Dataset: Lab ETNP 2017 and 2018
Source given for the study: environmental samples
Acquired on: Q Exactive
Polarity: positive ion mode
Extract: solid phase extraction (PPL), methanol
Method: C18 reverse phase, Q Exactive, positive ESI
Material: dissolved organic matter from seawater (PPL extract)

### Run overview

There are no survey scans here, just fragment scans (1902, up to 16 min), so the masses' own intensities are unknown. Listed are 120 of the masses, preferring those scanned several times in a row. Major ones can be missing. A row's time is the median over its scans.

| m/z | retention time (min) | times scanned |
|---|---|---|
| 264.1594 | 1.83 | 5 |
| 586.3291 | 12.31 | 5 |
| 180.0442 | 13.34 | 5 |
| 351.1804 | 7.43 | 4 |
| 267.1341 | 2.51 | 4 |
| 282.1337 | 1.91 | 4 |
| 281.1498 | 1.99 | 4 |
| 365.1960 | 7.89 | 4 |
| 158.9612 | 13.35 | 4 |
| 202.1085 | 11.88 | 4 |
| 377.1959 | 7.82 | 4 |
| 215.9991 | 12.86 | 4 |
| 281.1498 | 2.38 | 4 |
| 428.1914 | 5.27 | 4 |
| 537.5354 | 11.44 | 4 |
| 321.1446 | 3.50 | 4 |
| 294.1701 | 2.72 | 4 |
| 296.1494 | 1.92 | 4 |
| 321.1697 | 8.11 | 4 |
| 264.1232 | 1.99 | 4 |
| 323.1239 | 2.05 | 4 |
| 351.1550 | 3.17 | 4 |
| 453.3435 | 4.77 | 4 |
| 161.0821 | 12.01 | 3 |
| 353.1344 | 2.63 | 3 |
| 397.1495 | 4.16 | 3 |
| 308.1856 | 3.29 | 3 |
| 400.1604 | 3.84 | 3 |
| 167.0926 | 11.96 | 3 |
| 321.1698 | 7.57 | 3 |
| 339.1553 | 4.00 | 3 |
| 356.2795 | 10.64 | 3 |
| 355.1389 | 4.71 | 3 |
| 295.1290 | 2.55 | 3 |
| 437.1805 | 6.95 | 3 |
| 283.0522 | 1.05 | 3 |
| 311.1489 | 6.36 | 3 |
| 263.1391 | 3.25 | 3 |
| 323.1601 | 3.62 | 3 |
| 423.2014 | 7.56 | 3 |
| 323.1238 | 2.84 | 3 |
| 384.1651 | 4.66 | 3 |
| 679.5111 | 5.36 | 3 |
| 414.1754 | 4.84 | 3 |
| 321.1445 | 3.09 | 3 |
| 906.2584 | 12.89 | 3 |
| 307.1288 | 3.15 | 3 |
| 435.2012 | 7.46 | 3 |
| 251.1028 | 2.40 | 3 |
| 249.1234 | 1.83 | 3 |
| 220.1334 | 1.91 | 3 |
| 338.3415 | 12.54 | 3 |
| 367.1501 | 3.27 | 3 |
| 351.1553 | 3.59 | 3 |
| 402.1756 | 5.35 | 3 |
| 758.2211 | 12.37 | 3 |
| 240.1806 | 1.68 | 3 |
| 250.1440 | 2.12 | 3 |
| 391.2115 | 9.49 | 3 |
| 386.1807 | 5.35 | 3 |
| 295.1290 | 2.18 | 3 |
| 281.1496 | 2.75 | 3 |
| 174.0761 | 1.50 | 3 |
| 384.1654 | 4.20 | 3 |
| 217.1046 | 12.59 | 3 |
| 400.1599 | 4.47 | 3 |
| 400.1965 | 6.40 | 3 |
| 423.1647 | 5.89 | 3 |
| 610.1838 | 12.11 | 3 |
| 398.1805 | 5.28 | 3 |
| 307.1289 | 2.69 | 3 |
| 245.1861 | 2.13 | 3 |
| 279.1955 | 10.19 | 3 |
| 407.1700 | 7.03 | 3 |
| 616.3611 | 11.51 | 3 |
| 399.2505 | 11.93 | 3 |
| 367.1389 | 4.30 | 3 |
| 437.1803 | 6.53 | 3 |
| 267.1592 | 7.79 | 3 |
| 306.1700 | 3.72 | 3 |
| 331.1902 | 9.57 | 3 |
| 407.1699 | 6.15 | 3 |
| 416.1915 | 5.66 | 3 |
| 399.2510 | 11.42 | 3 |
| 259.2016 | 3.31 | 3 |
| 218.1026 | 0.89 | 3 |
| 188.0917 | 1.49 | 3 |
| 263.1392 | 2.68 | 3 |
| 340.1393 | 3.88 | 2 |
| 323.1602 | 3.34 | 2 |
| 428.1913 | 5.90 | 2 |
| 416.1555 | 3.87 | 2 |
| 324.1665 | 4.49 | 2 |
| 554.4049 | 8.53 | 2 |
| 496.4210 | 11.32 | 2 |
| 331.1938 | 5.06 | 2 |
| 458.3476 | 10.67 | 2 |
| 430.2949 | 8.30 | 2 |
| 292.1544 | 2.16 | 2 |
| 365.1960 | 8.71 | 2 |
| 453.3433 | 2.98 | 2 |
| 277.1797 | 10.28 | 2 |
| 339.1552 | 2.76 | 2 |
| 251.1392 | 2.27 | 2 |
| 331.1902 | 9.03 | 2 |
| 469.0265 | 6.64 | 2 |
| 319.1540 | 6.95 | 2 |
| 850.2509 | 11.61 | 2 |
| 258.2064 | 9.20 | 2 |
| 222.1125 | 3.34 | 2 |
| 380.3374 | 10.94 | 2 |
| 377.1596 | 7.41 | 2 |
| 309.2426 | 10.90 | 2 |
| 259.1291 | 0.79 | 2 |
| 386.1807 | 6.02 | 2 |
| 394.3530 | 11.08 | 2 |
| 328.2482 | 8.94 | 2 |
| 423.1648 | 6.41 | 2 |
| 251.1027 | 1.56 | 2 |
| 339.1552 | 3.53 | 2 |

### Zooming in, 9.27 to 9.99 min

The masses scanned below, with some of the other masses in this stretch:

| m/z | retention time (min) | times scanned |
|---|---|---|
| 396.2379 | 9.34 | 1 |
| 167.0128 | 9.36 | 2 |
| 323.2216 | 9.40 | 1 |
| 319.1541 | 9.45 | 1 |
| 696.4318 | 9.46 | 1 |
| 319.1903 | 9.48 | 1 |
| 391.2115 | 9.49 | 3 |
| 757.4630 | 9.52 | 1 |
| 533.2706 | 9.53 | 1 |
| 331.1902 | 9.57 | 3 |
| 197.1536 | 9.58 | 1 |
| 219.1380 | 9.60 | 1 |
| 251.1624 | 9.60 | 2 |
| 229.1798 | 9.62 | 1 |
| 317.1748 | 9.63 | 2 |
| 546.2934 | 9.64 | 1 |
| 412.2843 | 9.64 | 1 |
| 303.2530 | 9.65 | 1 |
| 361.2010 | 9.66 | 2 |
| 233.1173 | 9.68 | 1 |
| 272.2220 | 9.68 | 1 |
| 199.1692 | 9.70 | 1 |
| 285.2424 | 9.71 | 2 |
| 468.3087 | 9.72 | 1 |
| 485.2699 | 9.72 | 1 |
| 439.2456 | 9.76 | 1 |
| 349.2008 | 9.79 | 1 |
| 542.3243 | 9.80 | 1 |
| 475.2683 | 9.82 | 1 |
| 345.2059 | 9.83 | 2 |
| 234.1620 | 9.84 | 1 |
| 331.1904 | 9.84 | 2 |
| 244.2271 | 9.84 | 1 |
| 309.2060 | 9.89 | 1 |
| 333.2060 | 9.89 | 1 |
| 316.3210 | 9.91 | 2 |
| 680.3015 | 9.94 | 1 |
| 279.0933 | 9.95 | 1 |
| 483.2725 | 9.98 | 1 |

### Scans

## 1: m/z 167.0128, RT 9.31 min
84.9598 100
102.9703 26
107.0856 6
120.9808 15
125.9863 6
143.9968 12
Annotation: Reads as inorganic or metal-containing ion. Estimated probability 0.80.

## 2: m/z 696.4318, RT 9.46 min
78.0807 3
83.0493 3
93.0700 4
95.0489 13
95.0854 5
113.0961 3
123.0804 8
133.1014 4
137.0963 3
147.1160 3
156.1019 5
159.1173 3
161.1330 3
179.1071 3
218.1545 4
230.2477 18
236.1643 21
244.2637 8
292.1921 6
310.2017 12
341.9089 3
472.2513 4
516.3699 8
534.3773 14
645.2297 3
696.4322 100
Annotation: Ion formula probably C37H62NO11+. Estimated probability 0.59.
Peak assignments:
696.4322 C37H62NO11+ precursor
516.3699 C31H50NO5+
310.2017 C17H28NO4+
244.2637 C15H34NO+
236.1643 C14H22NO2+
230.2477 C14H32NO+
218.1545 C14H20NO+
179.1071 C11H15O2+
161.1330 C12H17+
159.1173 C12H15+
156.1019 C8H14NO2+
147.1160 C11H15+
137.0963 C9H13O+
133.1014 C10H13+
123.0804 C8H11O+
113.0961 C7H13O+
95.0854 C7H11+
95.0489 C6H7O+
93.0700 C7H9+
83.0493 C5H7O+

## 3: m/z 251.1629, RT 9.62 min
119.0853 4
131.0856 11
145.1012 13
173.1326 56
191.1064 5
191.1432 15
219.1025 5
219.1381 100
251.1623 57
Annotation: Fragments with one fitting formula: 173.1326 C13H17+, 145.1012 C11H13+, 131.0856 C10H11+.

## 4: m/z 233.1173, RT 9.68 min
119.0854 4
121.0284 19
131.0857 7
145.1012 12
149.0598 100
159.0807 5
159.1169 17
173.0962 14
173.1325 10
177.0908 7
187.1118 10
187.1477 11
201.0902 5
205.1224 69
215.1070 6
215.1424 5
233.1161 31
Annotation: Ion formula C14H17O3+; adduct and structure open. Estimated probability 1.00. Class: Organooxygen compounds.
Peak assignments:
233.1161 C14H17O3+ precursor
215.1070 C14H15O2+ (loss of H2O)
205.1224 C13H17O2+ (loss of CO)
201.0902 C13H13O2+ (loss of CH4O)
187.1118 C13H15O+ (loss of CH2O2)
177.0908 C11H13O2+ (loss of C3H4O)
173.0962 C12H13O+ (loss of C2H4O2)
159.1169 C12H15+ (loss of C2H2O3)
159.0807 C11H11O+ (loss of C3H6O2)
149.0598 C9H9O2+ (loss of C5H8O)
145.1012 C11H13+ (loss of C3H4O3)
131.0857 C10H11+
121.0284 C7H5O2+
119.0854 C9H11+

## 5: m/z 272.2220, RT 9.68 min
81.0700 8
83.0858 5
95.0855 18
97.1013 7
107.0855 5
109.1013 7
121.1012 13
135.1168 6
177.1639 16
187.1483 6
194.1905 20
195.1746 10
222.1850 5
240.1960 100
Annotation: Ion formula C15H30NO3+; adduct and structure open. Estimated probability 1.00.
Peak assignments:
240.1960 C14H26NO2+ (loss of CH4O)
222.1850 C14H24NO+
195.1746 C13H23O+ (loss of C2H7NO2)
194.1905 C13H24N+ (loss of C2H6O3)
187.1483 C14H19+
177.1639 C13H21+
135.1168 C10H15+
121.1012 C9H13+
109.1013 C8H13+
107.0855 C8H11+
97.1013 C7H13+
95.0855 C7H11+
83.0858 C6H11+
81.0700 C6H9+

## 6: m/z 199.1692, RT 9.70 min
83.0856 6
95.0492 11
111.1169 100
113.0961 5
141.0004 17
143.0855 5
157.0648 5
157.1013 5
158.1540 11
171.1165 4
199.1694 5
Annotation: Ion formula C12H23O2+; adduct and structure open. Estimated probability 0.97.
Peak assignments:
199.1694 C12H23O2+ precursor
113.0961 C7H13O+ (loss of C5H10O)
111.1169 C8H15+ (loss of C4H8O2)
95.0492 C6H7O+
83.0856 C6H11+

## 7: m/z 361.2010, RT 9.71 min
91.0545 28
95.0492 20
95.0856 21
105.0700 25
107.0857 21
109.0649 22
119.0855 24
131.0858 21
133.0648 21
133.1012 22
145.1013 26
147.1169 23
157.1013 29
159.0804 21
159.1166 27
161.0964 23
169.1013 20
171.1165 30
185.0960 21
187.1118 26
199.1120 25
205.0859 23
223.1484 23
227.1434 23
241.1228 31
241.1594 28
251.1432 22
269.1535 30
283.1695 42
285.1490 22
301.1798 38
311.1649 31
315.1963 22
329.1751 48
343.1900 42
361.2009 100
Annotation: Ion formula C21H29O5+; adduct and structure open. Estimated probability 1.00.
Peak assignments:
361.2009 C21H29O5+ precursor
343.1900 C21H27O4+ (loss of H2O)
329.1751 C20H25O4+ (loss of CH4O)
315.1963 C20H27O3+ (loss of CH2O2)
311.1649 C20H23O3+
301.1798 C19H25O3+ (loss of C2H4O2)
285.1490 C18H21O3+ (loss of C3H8O2)
283.1695 C19H23O2+ (loss of C2H6O3)
269.1535 C18H21O2+ (loss of C3H8O3)
251.1432 C18H19O+
241.1594 C17H21O+
241.1228 C16H17O2+
227.1434 C16H19O+
223.1484 C17H19+
205.0859 C12H13O3+
199.1120 C14H15O+
187.1118 C13H15O+
185.0960 C13H13O+
171.1165 C13H15+
169.1013 C13H13+
161.0964 C11H13O+
159.1166 C12H15+
159.0804 C11H11O+
157.1013 C12H13+
147.1169 C11H15+
145.1013 C11H13+
133.1012 C10H13+
133.0648 C9H9O+
131.0858 C10H11+
119.0855 C9H11+
109.0649 C7H9O+
107.0857 C8H11+
105.0700 C8H9+
95.0856 C7H11+
95.0492 C6H7O+
91.0545 C7H7+

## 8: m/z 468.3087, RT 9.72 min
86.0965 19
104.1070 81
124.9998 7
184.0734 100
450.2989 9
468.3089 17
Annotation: lysophosphatidylcholine; LPC 14:0; C22H46NO7P; [M+H]+.
Peak assignments:
468.3089 C22H47NO7P+ precursor
450.2989 C22H45NO6P+ (loss of H2O)
184.0734 C5H15NO4P+
124.9998 C2H6O4P+
104.1070 C5H14NO+
86.0965 C5H12N+

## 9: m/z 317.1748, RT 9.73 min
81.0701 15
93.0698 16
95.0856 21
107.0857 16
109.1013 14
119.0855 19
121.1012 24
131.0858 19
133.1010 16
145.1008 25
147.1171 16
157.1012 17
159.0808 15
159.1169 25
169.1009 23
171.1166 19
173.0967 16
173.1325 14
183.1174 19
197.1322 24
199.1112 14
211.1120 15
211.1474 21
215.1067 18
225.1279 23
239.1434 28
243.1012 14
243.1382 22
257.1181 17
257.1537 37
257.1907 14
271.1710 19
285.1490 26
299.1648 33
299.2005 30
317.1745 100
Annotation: C19H25O4+; most likely C19H24O4 as [M+H]+. No structure assigned. Estimated probability 0.72.
Peak assignments:
317.1745 C19H25O4+ precursor
299.1648 C19H23O3+ (loss of H2O)
285.1490 C18H21O3+ (loss of CH4O)
257.1537 C17H21O2+ (loss of C2H4O2)
257.1181 C16H17O3+ (loss of C3H8O)
243.1382 C16H19O2+ (loss of C3H6O2)
243.1012 C15H15O3+ (loss of C4H10O)
239.1434 C17H19O+ (loss of C2H6O3)
225.1279 C16H17O+ (loss of C3H8O3)
215.1067 C14H15O2+
211.1474 C16H19+
211.1120 C15H15O+
199.1112 C14H15O+
197.1322 C15H17+
183.1174 C14H15+
173.1325 C13H17+
173.0967 C12H13O+
171.1166 C13H15+
169.1009 C13H13+
159.1169 C12H15+
159.0808 C11H11O+
157.1012 C12H13+
147.1171 C11H15+
145.1008 C11H13+
133.1010 C10H13+
131.0858 C10H11+
121.1012 C9H13+
119.0855 C9H11+
109.1013 C8H13+
107.0857 C8H11+
95.0856 C7H11+
93.0698 C7H9+
81.0701 C6H9+

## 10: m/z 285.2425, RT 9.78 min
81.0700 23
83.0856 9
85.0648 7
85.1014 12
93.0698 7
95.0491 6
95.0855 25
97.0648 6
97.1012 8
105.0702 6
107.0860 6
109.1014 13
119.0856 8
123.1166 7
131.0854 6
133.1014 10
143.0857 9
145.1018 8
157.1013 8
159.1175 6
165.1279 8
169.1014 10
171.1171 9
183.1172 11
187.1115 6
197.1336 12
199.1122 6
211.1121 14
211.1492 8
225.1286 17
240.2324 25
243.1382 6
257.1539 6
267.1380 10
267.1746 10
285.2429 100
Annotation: Ion formula probably C17H33O3+.

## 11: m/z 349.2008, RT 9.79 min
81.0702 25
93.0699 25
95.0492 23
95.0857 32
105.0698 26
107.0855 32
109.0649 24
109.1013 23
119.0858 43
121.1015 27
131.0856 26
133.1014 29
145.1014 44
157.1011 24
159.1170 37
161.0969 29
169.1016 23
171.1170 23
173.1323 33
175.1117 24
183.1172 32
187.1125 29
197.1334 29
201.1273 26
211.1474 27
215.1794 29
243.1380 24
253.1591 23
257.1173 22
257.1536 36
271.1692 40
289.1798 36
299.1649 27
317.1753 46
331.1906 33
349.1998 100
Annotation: Ion formula C20H29O5+; adduct and structure open. Estimated probability 1.00.
Peak assignments:
349.1998 C20H29O5+ precursor
331.1906 C20H27O4+ (loss of H2O)
317.1753 C19H25O4+ (loss of CH4O)
299.1649 C19H23O3+
289.1798 C18H25O3+ (loss of C2H4O2)
271.1692 C18H23O2+ (loss of C2H6O3)
257.1536 C17H21O2+ (loss of C3H8O3)
253.1591 C18H21O+
243.1380 C16H19O2+
215.1794 C16H23+
211.1474 C16H19+
201.1273 C14H17O+
197.1334 C15H17+
187.1125 C13H15O+
183.1172 C14H15+
175.1117 C12H15O+
173.1323 C13H17+
171.1170 C13H15+
169.1016 C13H13+
161.0969 C11H13O+
159.1170 C12H15+
157.1011 C12H13+
145.1014 C11H13+
133.1014 C10H13+
131.0856 C10H11+
121.1015 C9H13+
119.0858 C9H11+
109.1013 C8H13+
109.0649 C7H9O+
107.0855 C8H11+
105.0698 C8H9+
95.0857 C7H11+
95.0492 C6H7O+
93.0699 C7H9+
81.0702 C6H9+

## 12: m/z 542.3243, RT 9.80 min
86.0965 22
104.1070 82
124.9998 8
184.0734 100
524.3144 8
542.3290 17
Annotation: Lipid: LPC 20:5 (C28H48NO7P, [M+H]+).
Peak assignments:
542.3290 C28H49NO7P+ precursor
524.3144 C28H47NO6P+ (loss of H2O)
184.0734 C5H15NO4P+
124.9998 C2H6O4P+
104.1070 C5H14NO+
86.0965 C5H12N+

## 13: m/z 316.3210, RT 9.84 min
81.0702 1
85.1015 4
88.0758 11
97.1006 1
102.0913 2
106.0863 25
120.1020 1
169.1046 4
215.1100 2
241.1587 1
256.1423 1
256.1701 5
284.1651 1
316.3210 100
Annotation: Ion formula C19H42NO2+; adduct and structure open. Estimated probability 0.98.
Possible structures (probability):
FA 19:0, CCCCCCCCCCCCCCCCCCC(=O)O as [M+NH4]+, p=26%
Methyl stearate, CCCCCCCCCCCCCCCCCC(=O)OC as [M+NH4]+, p=20%
2-[2-hydroxyethyl(pentadecyl)amino]ethanol, CCCCCCCCCCCCCCCN(CCO)CCO as [M+H]+, p=16%
none of these, p=38%
Peak assignments:
316.3210 C19H42NO2+ precursor
120.1020 C5H14NO2+
106.0863 C4H12NO2+
102.0913 C5H12NO+
97.1006 C7H13+
88.0758 C4H10NO+
85.1015 C6H13+
81.0702 C6H9+

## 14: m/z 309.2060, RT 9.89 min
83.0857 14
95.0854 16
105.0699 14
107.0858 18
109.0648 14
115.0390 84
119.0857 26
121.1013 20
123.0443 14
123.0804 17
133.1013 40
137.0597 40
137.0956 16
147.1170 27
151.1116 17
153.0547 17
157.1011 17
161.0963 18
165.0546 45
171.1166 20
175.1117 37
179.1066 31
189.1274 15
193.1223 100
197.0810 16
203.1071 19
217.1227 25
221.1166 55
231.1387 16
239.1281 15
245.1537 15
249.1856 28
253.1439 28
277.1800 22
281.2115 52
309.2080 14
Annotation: Ion formula C18H29O4+; adduct and structure open. Estimated probability 1.00.
Peak assignments:
309.2080 C18H29O4+ precursor
281.2115 C17H29O3+ (loss of CO)
277.1800 C17H25O3+ (loss of CH4O)
253.1439 C14H21O4+ (loss of C4H8)
249.1856 C16H25O2+ (loss of C2H4O2)
245.1537 C16H21O2+
239.1281 C13H19O4+ (loss of C5H10)
231.1387 C15H19O2+
221.1166 C13H17O3+ (loss of C5H12O)
197.0810 C10H13O4+
193.1223 C12H17O2+
189.1274 C13H17O+
179.1066 C11H15O2+
175.1117 C12H15O+
165.0546 C9H9O3+
161.0963 C11H13O+
157.1011 C12H13+
153.0547 C8H9O3+
151.1116 C10H15O+
147.1170 C11H15+
137.0956 C9H13O+
137.0597 C8H9O2+
133.1013 C10H13+
123.0804 C8H11O+
123.0443 C7H7O2+
121.1013 C9H13+
119.0857 C9H11+
115.0390 C5H7O3+
109.0648 C7H9O+
107.0858 C8H11+
105.0699 C8H9+
95.0854 C7H11+
83.0857 C6H11+

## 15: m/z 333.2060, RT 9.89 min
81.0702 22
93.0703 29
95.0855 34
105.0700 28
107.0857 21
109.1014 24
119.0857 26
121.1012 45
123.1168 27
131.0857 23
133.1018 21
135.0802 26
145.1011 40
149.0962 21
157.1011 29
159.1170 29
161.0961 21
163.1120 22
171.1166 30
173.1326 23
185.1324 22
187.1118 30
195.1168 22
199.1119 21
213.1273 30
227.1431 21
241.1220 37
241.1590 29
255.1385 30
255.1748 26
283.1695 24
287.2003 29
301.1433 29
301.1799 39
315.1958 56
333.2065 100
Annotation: Ion formula C20H29O4+; adduct and structure open. Estimated probability 1.00.
Peak assignments:
333.2065 C20H29O4+ precursor
315.1958 C20H27O3+ (loss of H2O)
301.1799 C19H25O3+ (loss of CH4O)
287.2003 C19H27O2+ (loss of CH2O2)
283.1695 C19H23O2+
255.1748 C18H23O+ (loss of C2H6O3)
255.1385 C17H19O2+
241.1590 C17H21O+ (loss of C3H8O3)
227.1431 C16H19O+
213.1273 C15H17O+
199.1119 C14H15O+
187.1118 C13H15O+
185.1324 C14H17+
173.1326 C13H17+
171.1166 C13H15+
163.1120 C11H15O+
161.0961 C11H13O+
159.1170 C12H15+
157.1011 C12H13+
149.0962 C10H13O+
145.1011 C11H13+
135.0802 C9H11O+
133.1018 C10H13+
131.0857 C10H11+
123.1168 C9H15+
121.1012 C9H13+
119.0857 C9H11+
109.1014 C8H13+
107.0857 C8H11+
105.0700 C8H9+
95.0855 C7H11+
93.0703 C7H9+
81.0702 C6H9+

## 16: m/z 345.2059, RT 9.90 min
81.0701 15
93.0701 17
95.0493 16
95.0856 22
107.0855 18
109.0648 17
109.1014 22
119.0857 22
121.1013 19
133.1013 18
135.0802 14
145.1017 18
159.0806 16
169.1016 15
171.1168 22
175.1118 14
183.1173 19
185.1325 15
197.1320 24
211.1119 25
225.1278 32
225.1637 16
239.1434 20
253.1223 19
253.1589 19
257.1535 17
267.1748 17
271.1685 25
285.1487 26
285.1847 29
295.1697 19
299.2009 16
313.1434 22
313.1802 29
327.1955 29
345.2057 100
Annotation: Ion formula C21H29O4+; adduct and structure open. Estimated probability 1.00.
Peak assignments:
345.2057 C21H29O4+ precursor
327.1955 C21H27O3+ (loss of H2O)
313.1802 C20H25O3+ (loss of CH4O)
299.2009 C20H27O2+ (loss of CH2O2)
295.1697 C20H23O2+
285.1847 C19H25O2+ (loss of C2H4O2)
285.1487 C18H21O3+ (loss of C3H8O)
271.1685 C18H23O2+ (loss of C3H6O2)
267.1748 C19H23O+ (loss of C2H6O3)
257.1535 C17H21O2+ (loss of C4H8O2)
253.1589 C18H21O+ (loss of C3H8O3)
239.1434 C17H19O+
225.1637 C17H21+
225.1278 C16H17O+
211.1119 C15H15O+
197.1320 C15H17+
185.1325 C14H17+
183.1173 C14H15+
175.1118 C12H15O+
171.1168 C13H15+
169.1016 C13H13+
159.0806 C11H11O+
145.1017 C11H13+
135.0802 C9H11O+
133.1013 C10H13+
121.1013 C9H13+
119.0857 C9H11+
109.1014 C8H13+
109.0648 C7H9O+
107.0855 C8H11+
95.0856 C7H11+
95.0493 C6H7O+
93.0701 C7H9+
81.0701 C6H9+

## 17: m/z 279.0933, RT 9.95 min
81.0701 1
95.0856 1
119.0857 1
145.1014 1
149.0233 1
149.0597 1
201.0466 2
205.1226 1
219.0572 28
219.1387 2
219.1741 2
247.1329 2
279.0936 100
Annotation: Ion formula C18H16OP+; adduct and structure open.

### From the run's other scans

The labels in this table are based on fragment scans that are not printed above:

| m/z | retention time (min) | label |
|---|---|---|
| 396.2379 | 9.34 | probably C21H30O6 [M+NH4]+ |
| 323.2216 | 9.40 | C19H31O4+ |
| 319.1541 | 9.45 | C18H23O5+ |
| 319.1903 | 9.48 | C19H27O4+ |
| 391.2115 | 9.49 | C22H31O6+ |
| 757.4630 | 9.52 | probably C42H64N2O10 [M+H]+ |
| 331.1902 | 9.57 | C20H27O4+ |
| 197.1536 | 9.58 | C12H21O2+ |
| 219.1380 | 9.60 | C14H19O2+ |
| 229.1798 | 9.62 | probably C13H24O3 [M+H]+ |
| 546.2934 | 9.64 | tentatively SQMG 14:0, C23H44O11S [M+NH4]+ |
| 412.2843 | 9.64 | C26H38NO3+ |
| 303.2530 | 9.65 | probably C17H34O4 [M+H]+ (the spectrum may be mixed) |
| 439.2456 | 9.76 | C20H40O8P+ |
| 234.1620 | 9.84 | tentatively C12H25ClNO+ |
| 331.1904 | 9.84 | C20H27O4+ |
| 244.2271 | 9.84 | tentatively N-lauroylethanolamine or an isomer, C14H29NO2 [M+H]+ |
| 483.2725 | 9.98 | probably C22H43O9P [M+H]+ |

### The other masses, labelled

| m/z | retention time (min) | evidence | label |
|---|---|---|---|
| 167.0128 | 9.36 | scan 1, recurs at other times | probably an inorganic or metal-containing ion (perhaps background, or a peak's tail) |
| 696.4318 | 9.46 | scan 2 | tentatively C37H62NO11+ |
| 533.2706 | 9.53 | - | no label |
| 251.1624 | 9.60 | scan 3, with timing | probably [M+Na]+ of the molecule that gives 229.1798 (C13H24O3) |
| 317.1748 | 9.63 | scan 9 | probably C19H24O4 [M+H]+ |
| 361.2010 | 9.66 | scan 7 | C21H29O5+ |
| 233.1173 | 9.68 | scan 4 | C14H17O3+ |
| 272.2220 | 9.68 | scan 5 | C15H30NO3+ |
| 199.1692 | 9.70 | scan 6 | C12H23O2+ |
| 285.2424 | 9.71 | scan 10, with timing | probably [M+H-H2O]+ of the molecule that gives 303.2530 (C17H34O4) |
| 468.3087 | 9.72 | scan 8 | LPC 14:0, C22H46NO7P [M+H]+ |
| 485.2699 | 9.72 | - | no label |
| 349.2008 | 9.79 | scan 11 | C20H29O5+ |
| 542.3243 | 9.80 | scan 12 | LPC 20:5, C28H48NO7P [M+H]+ |
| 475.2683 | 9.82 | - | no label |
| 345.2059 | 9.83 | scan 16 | C21H29O4+ |
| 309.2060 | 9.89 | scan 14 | C18H29O4+ |
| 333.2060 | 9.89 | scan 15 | C20H29O4+ |
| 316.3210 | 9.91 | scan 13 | C19H42NO2+ |
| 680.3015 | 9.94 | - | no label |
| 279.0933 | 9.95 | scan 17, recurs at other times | probably C18H16OP+ (perhaps background, or a peak's tail) |

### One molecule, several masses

- At 9.62 min, 2 masses probably come from one molecule, C13H24O3: 229.1798 [M+H]+ and 251.1624 [M+Na]+.
- At 9.65 min, 2 masses probably come from one molecule, C17H34O4: 303.2530 [M+H]+ and 285.2424 [M+H-H2O]+.